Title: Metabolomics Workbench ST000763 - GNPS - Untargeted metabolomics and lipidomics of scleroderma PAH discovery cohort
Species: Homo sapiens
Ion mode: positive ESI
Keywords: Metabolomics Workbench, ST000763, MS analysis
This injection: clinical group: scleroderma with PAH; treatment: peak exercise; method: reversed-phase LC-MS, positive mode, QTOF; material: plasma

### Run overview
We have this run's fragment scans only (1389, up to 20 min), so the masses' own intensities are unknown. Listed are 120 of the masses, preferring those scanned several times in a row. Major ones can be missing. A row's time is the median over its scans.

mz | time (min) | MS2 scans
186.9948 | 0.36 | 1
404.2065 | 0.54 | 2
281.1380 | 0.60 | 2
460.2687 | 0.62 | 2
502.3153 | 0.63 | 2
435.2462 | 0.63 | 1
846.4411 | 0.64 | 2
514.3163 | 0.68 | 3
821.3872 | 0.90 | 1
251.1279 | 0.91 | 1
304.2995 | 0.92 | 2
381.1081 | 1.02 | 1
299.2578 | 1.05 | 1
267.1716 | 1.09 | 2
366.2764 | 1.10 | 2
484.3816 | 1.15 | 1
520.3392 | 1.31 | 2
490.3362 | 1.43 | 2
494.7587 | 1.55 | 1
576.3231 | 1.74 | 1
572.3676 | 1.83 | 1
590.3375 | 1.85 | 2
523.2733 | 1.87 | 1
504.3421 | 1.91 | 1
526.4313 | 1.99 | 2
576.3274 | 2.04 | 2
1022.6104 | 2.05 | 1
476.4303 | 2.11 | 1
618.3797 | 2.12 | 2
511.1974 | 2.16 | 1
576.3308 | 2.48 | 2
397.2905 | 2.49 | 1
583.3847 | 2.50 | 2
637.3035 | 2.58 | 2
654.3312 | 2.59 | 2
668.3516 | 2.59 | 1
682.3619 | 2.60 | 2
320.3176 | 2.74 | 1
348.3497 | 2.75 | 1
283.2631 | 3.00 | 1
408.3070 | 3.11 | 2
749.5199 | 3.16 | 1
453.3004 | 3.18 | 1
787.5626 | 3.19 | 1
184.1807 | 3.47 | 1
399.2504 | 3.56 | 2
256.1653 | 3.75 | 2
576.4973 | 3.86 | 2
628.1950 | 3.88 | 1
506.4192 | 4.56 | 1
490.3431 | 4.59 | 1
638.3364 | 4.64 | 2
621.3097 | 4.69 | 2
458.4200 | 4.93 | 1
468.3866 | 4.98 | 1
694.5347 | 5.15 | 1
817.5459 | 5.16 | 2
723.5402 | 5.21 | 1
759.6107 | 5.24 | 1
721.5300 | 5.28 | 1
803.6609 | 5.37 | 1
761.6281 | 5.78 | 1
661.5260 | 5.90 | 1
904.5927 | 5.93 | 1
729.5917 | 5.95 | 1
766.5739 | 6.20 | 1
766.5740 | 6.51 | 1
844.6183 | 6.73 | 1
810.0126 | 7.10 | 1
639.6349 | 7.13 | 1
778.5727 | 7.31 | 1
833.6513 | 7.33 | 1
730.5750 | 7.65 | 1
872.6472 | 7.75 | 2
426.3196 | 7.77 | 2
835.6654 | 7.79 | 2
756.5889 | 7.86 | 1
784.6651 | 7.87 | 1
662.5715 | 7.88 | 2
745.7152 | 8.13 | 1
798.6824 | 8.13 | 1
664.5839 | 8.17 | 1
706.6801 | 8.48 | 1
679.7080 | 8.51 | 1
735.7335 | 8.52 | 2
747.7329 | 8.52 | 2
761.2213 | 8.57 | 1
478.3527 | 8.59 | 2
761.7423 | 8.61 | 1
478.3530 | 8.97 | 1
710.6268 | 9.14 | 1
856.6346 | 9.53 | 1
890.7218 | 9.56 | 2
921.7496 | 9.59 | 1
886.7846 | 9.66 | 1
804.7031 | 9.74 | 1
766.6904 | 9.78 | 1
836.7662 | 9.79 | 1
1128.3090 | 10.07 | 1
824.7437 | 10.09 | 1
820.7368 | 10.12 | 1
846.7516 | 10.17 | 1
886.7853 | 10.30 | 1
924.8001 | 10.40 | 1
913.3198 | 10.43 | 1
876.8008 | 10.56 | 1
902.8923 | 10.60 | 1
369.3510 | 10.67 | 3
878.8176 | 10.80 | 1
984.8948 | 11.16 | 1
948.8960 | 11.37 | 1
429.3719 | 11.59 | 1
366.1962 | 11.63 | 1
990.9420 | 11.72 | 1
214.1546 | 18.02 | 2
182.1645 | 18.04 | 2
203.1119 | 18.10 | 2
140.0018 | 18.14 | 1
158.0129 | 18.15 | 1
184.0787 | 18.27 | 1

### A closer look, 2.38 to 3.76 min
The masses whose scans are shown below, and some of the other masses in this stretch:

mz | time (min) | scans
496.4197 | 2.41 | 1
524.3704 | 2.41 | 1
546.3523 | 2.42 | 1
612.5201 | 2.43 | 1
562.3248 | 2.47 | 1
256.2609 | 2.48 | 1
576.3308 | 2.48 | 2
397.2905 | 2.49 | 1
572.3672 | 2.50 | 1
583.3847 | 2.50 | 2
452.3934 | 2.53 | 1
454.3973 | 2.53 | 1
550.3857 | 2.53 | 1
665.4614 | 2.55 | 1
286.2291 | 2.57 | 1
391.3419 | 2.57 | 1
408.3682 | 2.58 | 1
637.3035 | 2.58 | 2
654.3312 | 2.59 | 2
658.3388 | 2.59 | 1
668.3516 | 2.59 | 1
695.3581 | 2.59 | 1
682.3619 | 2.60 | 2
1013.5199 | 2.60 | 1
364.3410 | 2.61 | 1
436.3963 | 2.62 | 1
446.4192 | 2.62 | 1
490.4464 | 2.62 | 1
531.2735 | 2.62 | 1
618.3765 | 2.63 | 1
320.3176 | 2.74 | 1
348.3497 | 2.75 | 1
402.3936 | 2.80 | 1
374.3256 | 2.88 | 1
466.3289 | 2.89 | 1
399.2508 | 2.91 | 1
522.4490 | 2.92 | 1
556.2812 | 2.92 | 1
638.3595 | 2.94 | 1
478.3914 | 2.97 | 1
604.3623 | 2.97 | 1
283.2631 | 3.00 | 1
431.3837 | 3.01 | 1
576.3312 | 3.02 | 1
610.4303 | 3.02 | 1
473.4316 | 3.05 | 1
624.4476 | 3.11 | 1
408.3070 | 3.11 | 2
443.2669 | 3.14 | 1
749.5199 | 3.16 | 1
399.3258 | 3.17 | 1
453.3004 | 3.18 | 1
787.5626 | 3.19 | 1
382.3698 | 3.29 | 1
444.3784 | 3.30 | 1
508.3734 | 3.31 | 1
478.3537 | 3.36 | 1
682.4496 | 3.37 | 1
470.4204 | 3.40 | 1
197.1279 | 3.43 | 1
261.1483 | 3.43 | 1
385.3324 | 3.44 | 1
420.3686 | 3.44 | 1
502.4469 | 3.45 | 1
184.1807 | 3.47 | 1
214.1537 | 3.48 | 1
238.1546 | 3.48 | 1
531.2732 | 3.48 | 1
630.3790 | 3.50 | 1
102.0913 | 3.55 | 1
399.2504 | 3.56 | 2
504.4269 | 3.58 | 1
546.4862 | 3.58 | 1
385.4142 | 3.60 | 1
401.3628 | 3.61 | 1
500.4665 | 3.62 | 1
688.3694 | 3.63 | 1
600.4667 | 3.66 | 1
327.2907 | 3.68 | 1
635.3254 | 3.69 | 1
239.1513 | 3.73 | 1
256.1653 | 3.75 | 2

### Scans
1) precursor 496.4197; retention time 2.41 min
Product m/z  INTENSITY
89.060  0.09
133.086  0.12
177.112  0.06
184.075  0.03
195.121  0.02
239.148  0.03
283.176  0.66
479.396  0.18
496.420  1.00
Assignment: Ion C26H58NO7+, likely [M+NH4]+ of C26H54O7; structure open. Confidence 0.99.
Peaks: 496.420: C26H58NO7+ (precursor); 479.396: C26H55O7+; 283.176: C12H27O7+; 239.148: C10H23O6+

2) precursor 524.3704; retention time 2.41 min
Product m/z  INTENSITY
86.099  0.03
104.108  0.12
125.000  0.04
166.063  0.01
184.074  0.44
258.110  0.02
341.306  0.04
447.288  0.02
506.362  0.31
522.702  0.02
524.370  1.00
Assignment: LPC 18:0, C26H54NO7P, [M+H]+; lysophosphatidylcholine by its class-specific fragments.
Peaks: 524.370: C26H55NO7P+ (precursor); 506.362: C26H53NO6P+; 447.288: C23H44O6P+; 341.306: C21H41O3+; 258.110: C8H21NO6P+; 184.074: C5H15NO4P+; 125.000: C2H6O4P+

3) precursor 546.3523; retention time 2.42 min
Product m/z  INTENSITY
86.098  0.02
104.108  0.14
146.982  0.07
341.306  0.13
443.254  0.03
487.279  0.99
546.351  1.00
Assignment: Elutes with scan 2, and the two masses fit one molecule, C26H54NO7P, as [M+H]+ there and [M+Na]+ here. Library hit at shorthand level: LPC 18:0 | C26H54NO7P | [M+Na]+.
Peaks: 546.351: C26H54NNaO7P+ (precursor); 487.279: C23H45NaO7P+; 443.254: C21H41NaO6P+; 341.306: C21H41O3+; 146.982: C2H5NaO4P+

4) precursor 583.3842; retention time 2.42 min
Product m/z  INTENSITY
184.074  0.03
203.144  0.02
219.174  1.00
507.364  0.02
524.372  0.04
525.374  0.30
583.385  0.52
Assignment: Tentative composition C33H51N4O5+. Confidence 0.57.
Candidates for C33H47N3O5 [M+NH4]+, with the chance of each: CC(C)(C)c1cc(Cn2c(=O)[nH]c(=O)n(Cc3cc(C(C)(C)C)c(O)c(C(C)(C)C)c3)c2=O)cc(C(C)(C)C)c1O: 46%; something else: 54%
Peaks: 583.385: C33H51N4O5+ (precursor); 219.174: C15H23O+

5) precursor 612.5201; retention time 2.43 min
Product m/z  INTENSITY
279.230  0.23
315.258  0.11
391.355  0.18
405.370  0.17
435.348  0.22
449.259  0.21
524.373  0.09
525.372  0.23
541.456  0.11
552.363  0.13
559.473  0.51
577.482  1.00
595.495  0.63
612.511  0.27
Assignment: Precursor loses NH3 to 595.495, H2O + NH3 to 577.482. No formula scored well. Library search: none.

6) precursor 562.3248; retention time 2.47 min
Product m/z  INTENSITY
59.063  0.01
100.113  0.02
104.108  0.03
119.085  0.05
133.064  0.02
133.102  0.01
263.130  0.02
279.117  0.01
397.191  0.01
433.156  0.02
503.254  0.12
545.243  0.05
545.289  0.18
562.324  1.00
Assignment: Elutes with scan 2, and the two masses fit one molecule, C26H54NO7P, as [M+H]+ there and [M+K]+ here. From this scan alone: Precursor loses C3H9N to 503.254. By mass alone: 133.102 C10H13+, 119.085 C9H11+, 104.108 C5H14NO+. No formula scored well. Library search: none.

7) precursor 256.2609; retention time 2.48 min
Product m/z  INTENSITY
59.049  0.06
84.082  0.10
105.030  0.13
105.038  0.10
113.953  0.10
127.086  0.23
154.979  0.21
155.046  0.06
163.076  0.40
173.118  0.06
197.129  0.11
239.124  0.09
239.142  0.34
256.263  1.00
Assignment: No formula scored well. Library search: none.

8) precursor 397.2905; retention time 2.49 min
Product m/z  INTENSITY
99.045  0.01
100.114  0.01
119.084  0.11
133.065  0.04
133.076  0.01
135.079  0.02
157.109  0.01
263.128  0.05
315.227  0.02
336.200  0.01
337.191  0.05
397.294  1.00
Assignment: Ion C21H42NaO5+, likely [M+Na]+ of C21H42O5; structure open. This ion alone may not settle the call. Confidence 0.84.
Peaks: 397.294: C21H42NaO5+ (precursor); 135.079: C7H12NaO+; 133.065: C9H9O+

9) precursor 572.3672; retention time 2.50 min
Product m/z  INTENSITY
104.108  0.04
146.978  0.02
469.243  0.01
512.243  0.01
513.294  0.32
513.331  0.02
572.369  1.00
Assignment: Ion C28H56NNaO7P+, likely [M+Na]+ of C28H56NO7P; structure open. Confidence 0.95. Likely class: Glycerophospholipids.
Peaks: 572.369: C28H56NNaO7P+ (precursor); 513.331: C26H51NaO6P+; 513.294: C25H47NaO7P+; 104.108: C5H14NO+

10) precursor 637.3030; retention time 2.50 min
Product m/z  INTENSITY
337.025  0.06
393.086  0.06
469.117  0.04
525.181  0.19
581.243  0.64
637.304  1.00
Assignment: Tentative composition C33H51O8P2+. This ion alone may not settle the call. Confidence 0.76.
Peaks: 637.304: C33H51O8P2+ (precursor); 581.243: C29H43O8P2+; 525.181: C25H35O8P2+; 469.117: C21H27O8P2+; 393.086: C15H23O8P2+

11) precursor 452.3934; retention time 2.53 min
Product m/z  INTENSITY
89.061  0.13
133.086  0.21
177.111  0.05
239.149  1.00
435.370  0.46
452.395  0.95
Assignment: Ion C24H54NO6+, likely [M+NH4]+ of C24H50O6; structure open. Confidence 0.98. Likely class: Organooxygen compounds.
Candidates for C24H50O6 [M+NH4]+, with the chance of each: CCCCCCCCCCCCCCOCCOCCOCCOCCOCCO: 43%; CCCCCCCCCCCCC(C)OCCOCCOCCOCCOCCO (in silico): 5%; something else: 52%
Peaks: 452.395: C24H54NO6+ (precursor); 435.370: C24H51O6+; 239.149: C10H23O6+

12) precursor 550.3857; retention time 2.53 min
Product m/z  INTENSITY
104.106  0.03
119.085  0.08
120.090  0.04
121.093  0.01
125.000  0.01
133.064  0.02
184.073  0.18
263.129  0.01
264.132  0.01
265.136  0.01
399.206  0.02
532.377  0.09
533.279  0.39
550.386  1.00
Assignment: Appears at about the same time as scan 9, and the two masses fit one molecule, C28H56NO7P, as [M+Na]+ there and [M+H]+ here. [M+H]+ of LPC 20:1, C28H56NO7P (rule-based lipid annotation).
Peaks: 550.386: C28H57NO7P+ (precursor); 532.377: C28H55NO6P+; 184.073: C5H15NO4P+; 119.085: C9H11+

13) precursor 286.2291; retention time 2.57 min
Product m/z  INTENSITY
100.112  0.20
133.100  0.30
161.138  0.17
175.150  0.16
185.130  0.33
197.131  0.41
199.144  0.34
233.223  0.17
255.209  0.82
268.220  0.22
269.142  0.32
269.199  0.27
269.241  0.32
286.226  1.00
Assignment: Precursor loses H2O to 268.220. By mass alone: 100.112 C6H14N+. No formula scored well. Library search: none.

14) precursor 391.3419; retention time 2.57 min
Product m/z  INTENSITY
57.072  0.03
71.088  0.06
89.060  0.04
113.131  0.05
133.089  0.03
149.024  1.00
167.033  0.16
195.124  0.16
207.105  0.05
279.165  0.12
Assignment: Composition C22H47O5+; not identified further. This scan alone may not settle the call.

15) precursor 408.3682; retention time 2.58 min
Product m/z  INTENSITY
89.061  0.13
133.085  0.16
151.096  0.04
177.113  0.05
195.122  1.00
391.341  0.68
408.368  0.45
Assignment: [M+NH4]+ of C22H46O5; a weak lead is 2-[2-[2-(2-tetradecoxyethoxy)ethoxy]ethoxy]ethanol, CCCCCCCCCCCCCCOCCOCCOCCOCCO or something close to it. Confidence 0.51. Likely class: Organooxygen compounds.
Peaks: 408.368: C22H50NO5+ (precursor); 391.341: C22H47O5+; 195.122: C8H19O5+

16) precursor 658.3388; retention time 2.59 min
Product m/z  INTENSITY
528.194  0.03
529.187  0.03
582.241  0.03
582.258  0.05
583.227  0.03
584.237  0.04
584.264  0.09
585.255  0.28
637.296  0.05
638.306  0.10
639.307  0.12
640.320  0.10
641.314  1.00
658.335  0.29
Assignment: Precursor loses NH3 to 641.314. No formula scored well. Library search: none.

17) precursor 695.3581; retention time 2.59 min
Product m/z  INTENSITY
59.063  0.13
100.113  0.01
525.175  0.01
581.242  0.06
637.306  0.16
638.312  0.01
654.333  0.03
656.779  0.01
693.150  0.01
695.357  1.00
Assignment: Tentative composition C35H57N2O8P2+. This ion alone may not settle the call. Confidence 0.73.
Peaks: 695.357: C35H57N2O8P2+ (precursor); 654.333: C33H54NO8P2+; 637.306: C33H51O8P2+; 581.242: C29H43O8P2+

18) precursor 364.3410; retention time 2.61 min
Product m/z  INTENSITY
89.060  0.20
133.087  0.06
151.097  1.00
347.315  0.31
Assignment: [M+NH4]+ of C20H42O4; a weak lead is 2-[2-(2-tetradecoxyethoxy)ethoxy]ethanol, CCCCCCCCCCCCCCOCCOCCOCCO or something close to it. Confidence 0.59.
Peaks: 347.315: C20H43O4+; 151.097: C6H15O4+

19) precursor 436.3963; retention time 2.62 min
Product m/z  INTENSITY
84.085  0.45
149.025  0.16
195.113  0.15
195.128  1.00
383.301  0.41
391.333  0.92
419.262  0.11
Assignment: Tentative composition C24H54NO5+. This scan alone may not settle the call.

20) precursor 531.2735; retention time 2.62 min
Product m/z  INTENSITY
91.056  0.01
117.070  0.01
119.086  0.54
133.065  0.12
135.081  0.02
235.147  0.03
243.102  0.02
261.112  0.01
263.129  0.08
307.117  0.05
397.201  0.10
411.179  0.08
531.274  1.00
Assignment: Tentative composition C33H39O6+. This ion alone may not settle the call. Confidence 0.56.
Peaks: 531.274: C33H39O6+ (precursor); 411.179: C24H27O6+; 397.201: C24H29O5+; 307.117: C16H19O6+; 263.129: C15H19O4+; 235.147: C18H19+; 133.065: C9H9O+; 119.086: C9H11+

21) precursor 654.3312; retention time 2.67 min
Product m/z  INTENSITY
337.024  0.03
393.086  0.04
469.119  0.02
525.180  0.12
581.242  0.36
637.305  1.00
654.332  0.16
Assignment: Tentatively CC(C)(C)c1ccc(OP2(=O)OCC3(CO2)COP(=O)(Oc2ccc(C(C)(C)C)cc2C(C)(C)C)OC3)c(C(C)(C)C)c1 (C33H50O8P2, [M+NH4]+). Confidence 0.63.
Candidates for C33H50O8P2 [M+NH4]+, with the chance of each: CC(C)(C)c1ccc(OP2(=O)OCC3(CO2)COP(=O)(Oc2ccc(C(C)(C)C)cc2C(C)(C)C)OC3)c(C(C)(C)C)c1: 63%; something else: 37%
Peaks: 654.332: C33H54NO8P2+ (precursor); 637.305: C33H51O8P2+; 581.242: C29H43O8P2+; 525.180: C25H35O8P2+

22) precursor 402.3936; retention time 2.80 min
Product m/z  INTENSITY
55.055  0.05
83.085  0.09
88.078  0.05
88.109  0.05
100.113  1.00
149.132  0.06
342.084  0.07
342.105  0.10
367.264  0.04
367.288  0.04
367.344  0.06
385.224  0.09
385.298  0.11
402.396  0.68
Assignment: Composition C24H52NO3+; not identified further. Confidence 0.98.
Peaks: 402.396: C24H52NO3+ (precursor); 149.132: C11H17+; 100.113: C6H14N+; 83.085: C6H11+; 55.055: C4H7+

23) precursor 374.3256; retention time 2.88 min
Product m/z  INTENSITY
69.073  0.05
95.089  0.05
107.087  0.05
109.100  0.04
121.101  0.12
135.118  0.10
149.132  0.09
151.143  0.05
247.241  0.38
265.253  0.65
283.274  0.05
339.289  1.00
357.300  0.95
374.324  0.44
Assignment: Composition C21H44NO4+; not identified further. Confidence 1.00.
Peaks: 374.324: C21H44NO4+ (precursor); 357.300: C21H41O4+; 339.289: C21H39O3+; 265.253: C18H33O+; 247.241: C18H31+; 149.132: C11H17+; 121.101: C9H13+

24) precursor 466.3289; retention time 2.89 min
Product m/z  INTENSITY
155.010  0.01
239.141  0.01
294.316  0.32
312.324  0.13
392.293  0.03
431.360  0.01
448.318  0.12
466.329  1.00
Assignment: Ion C23H49NO6P+, likely [M+H]+ of C23H48NO6P; structure open. Confidence 0.98.
Peaks: 466.329: C23H49NO6P+ (precursor); 448.318: C23H47NO5P+; 392.293: C20H43NO4P+; 294.316: C20H40N+

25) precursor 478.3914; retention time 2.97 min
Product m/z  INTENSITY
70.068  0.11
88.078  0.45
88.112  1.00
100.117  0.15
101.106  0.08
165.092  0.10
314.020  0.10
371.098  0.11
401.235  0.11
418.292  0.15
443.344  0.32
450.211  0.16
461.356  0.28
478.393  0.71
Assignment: Composition C29H52NO4+; not identified further. This scan alone may not settle the call.

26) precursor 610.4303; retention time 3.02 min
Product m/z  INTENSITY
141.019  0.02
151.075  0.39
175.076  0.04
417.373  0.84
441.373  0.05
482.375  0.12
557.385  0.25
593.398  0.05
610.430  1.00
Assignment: Ion C34H60NO8+, likely [M+NH4]+ of C34H56O8; structure open. Confidence 1.00.
Candidates for C34H56O8 [M+NH4]+, with the chance of each: Cc1c(OC2OC(C(=O)O)C(O)C(O)C2O)cc2c(c1C)OC(C)(CCCC(C)CCCC(C)CCCC(C)C)CC2 (in silico): 19%; something else: 81%
Peaks: 610.430: C34H60NO8+ (precursor); 557.385: C34H53O6+; 482.375: C32H50O3+•; 441.373: C30H49O2+; 417.373: C28H49O2+; 175.076: C11H11O2+; 151.075: C9H11O2+

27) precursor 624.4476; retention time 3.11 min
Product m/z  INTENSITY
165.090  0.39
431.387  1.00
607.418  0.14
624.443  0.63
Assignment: Ion C35H62NO8+, likely [M+NH4]+ of C35H58O8; structure open. Confidence 1.00.
Candidates for C35H58O8 [M+NH4]+, with the chance of each: Cc1c(C)c2c(c(C)c1OC1OC(C(=O)O)C(O)C(O)C1O)CCC(C)(CCCC(C)CCCC(C)CCCC(C)C)O2 (in silico): 23%; something else: 77%
Peaks: 624.443: C35H62NO8+ (precursor); 607.418: C35H59O8+; 431.387: C29H51O2+; 165.090: C10H13O2+

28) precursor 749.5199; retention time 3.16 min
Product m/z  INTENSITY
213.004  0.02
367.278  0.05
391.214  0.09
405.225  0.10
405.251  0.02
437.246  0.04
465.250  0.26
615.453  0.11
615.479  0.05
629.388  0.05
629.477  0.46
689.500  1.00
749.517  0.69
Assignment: Precursor loses C2H4O2 to 689.500. Ranked ion formulas (unconfirmed): C42H74N2O7P+, score 0.08. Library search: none.

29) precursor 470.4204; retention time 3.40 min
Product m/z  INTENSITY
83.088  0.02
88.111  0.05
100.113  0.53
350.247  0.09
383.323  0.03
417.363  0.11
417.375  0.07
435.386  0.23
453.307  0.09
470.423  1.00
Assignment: Composition C28H56NO4+; not identified further. Confidence 0.98.
Peaks: 470.423: C28H56NO4+ (precursor); 435.386: C28H51O3+; 417.375: C28H49O2+

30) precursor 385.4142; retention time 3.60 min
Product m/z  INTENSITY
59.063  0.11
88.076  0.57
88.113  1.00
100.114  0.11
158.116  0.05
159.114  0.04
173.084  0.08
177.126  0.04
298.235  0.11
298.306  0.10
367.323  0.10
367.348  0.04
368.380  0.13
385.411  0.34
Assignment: By mass alone: 88.113 C5H14N+, 88.076 C4H10NO+. Ranked ion formulas (unconfirmed): C24H53N2O+, score 0.16. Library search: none.

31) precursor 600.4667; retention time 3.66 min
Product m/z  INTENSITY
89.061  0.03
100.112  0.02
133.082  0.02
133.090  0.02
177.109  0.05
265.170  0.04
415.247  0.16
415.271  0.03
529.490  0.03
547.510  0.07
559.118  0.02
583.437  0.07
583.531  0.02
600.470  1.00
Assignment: Composition C30H66NO10+; not identified further.

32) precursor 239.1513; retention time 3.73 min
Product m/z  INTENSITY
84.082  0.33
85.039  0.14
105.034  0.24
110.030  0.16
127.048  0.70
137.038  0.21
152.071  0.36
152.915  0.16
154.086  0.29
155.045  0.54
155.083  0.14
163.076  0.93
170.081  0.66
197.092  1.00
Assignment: By mass alone: 152.071 C8H10NO2+, 84.082 C5H10N+. Possible markers: 84.082 (lysine or pipecolate immonium). No formula scored well. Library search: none.

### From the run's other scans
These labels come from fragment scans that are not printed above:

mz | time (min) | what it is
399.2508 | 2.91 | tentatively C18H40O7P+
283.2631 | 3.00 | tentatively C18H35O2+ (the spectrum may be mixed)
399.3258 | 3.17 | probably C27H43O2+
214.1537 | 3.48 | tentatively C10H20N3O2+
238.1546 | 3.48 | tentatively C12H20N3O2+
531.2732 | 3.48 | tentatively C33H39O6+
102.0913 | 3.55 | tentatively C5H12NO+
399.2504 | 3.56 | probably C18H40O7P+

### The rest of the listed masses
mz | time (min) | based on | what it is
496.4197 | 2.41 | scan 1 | probably C26H54O7 [M+NH4]+, in a PEG-type series, so probably a contaminant
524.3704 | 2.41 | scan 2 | LPC 18:0, C26H54NO7P [M+H]+
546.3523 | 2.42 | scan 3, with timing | probably [M+Na]+ of the molecule that gives 524.3704 (LPC 18:0)
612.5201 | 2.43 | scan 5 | unlabelled
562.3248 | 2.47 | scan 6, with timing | probably [M+K]+ of the molecule that gives 524.3704 (LPC 18:0)
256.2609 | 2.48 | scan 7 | unlabelled
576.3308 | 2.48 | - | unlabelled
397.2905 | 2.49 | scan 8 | probably C21H42O5 [M+Na]+
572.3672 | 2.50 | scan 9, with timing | probably [M+Na]+ of the molecule that gives 550.3857 (LPC 20:1)
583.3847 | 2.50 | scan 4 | tentatively C33H51N4O5+
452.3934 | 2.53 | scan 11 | probably C24H50O6 [M+NH4]+, in a PEG-type series, so probably a contaminant
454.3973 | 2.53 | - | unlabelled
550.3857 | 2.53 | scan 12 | LPC 20:1, C28H56NO7P [M+H]+
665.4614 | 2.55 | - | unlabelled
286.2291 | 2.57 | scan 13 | unlabelled
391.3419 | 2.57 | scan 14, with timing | probably [M+H]+ of the molecule that gives 408.3682 (C22H46O5), usually a lab contaminant
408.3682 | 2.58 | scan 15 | tentatively 2-[2-[2-(2-tetradecoxyethoxy)ethoxy]ethoxy]ethanol or an isomer, C22H46O5 [M+NH4]+, usually a lab contaminant
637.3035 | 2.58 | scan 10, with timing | probably [M+H]+ of the molecule that gives 654.3312 (C33H50O8P2), usually a lab contaminant
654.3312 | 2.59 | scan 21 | tentatively CC(C)(C)c1ccc(OP2(=O)OCC3(CO2)COP(=O)(Oc2ccc(C(C)(C)C)cc2C(C)(C)C)OC3)c(C(C)(C)C)c1, C33H50O8P2 [M+NH4]+, usually a lab contaminant
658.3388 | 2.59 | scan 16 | unlabelled
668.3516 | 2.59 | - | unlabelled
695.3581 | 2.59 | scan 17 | tentatively C35H57N2O8P2+
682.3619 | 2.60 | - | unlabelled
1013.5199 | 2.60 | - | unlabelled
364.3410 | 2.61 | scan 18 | tentatively 2-[2-(2-tetradecoxyethoxy)ethoxy]ethanol or an isomer, C20H42O4 [M+NH4]+, usually a lab contaminant
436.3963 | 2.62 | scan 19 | tentatively C24H54NO5+
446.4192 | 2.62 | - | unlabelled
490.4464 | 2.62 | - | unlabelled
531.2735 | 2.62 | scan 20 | tentatively C33H39O6+
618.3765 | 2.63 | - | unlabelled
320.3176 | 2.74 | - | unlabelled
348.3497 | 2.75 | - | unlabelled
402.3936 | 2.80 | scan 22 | C24H52NO3+
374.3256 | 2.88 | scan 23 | C21H44NO4+
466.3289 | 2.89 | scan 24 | probably C23H48NO6P [M+H]+
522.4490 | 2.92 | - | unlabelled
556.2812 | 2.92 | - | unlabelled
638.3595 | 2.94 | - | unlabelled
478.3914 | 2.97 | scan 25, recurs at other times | probably C29H52NO4+ (perhaps background, or a peak's tail)
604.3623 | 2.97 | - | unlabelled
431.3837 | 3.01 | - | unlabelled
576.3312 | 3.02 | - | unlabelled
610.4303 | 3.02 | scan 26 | probably C34H56O8 [M+NH4]+
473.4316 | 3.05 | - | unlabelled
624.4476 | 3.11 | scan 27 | probably C35H58O8 [M+NH4]+
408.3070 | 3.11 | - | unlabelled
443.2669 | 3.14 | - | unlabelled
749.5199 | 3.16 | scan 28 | unlabelled
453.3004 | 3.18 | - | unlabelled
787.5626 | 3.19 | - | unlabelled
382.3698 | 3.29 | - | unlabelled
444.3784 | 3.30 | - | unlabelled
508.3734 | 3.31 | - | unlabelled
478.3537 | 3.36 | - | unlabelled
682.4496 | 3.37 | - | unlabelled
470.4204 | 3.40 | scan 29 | C28H56NO4+
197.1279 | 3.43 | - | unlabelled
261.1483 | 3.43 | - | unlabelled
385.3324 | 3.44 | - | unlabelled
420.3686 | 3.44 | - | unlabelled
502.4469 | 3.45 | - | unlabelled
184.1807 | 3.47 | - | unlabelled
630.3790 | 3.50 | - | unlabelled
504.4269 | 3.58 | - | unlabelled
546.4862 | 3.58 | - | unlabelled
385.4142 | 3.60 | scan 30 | unlabelled
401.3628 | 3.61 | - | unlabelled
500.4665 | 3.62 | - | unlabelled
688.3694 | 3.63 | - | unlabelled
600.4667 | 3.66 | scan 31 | probably C30H66NO10+
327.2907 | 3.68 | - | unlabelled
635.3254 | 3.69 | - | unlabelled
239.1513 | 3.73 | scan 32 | unlabelled
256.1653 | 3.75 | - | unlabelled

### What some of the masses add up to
- At 2.41 min, 3 masses probably come from one molecule, LPC 18:0 (C26H54NO7P): 524.3704 [M+H]+, 546.3523 [M+Na]+ and 562.3248 [M+K]+.
- At 2.53 min, 2 masses probably come from one molecule, LPC 20:1 (C28H56NO7P): 550.3857 [M+H]+ and 572.3672 [M+Na]+.
- At 2.58 min, 2 masses probably come from one molecule, tentatively 2-[2-[2-(2-tetradecoxyethoxy)ethoxy]ethoxy]ethanol or an isomer (C22H46O5), usually a lab contaminant: 408.3682 [M+NH4]+ and 391.3419 [M+H]+.
- At 2.59 min, 2 masses probably come from one molecule, tentatively CC(C)(C)c1ccc(OP2(=O)OCC3(CO2)COP(=O)(Oc2ccc(C(C)(C)C)cc2C(C)(C)C)OC3)c(C(C)(C)C)c1 (C33H50O8P2), usually a lab contaminant: 654.3312 [M+NH4]+ and 637.3035 [M+H]+.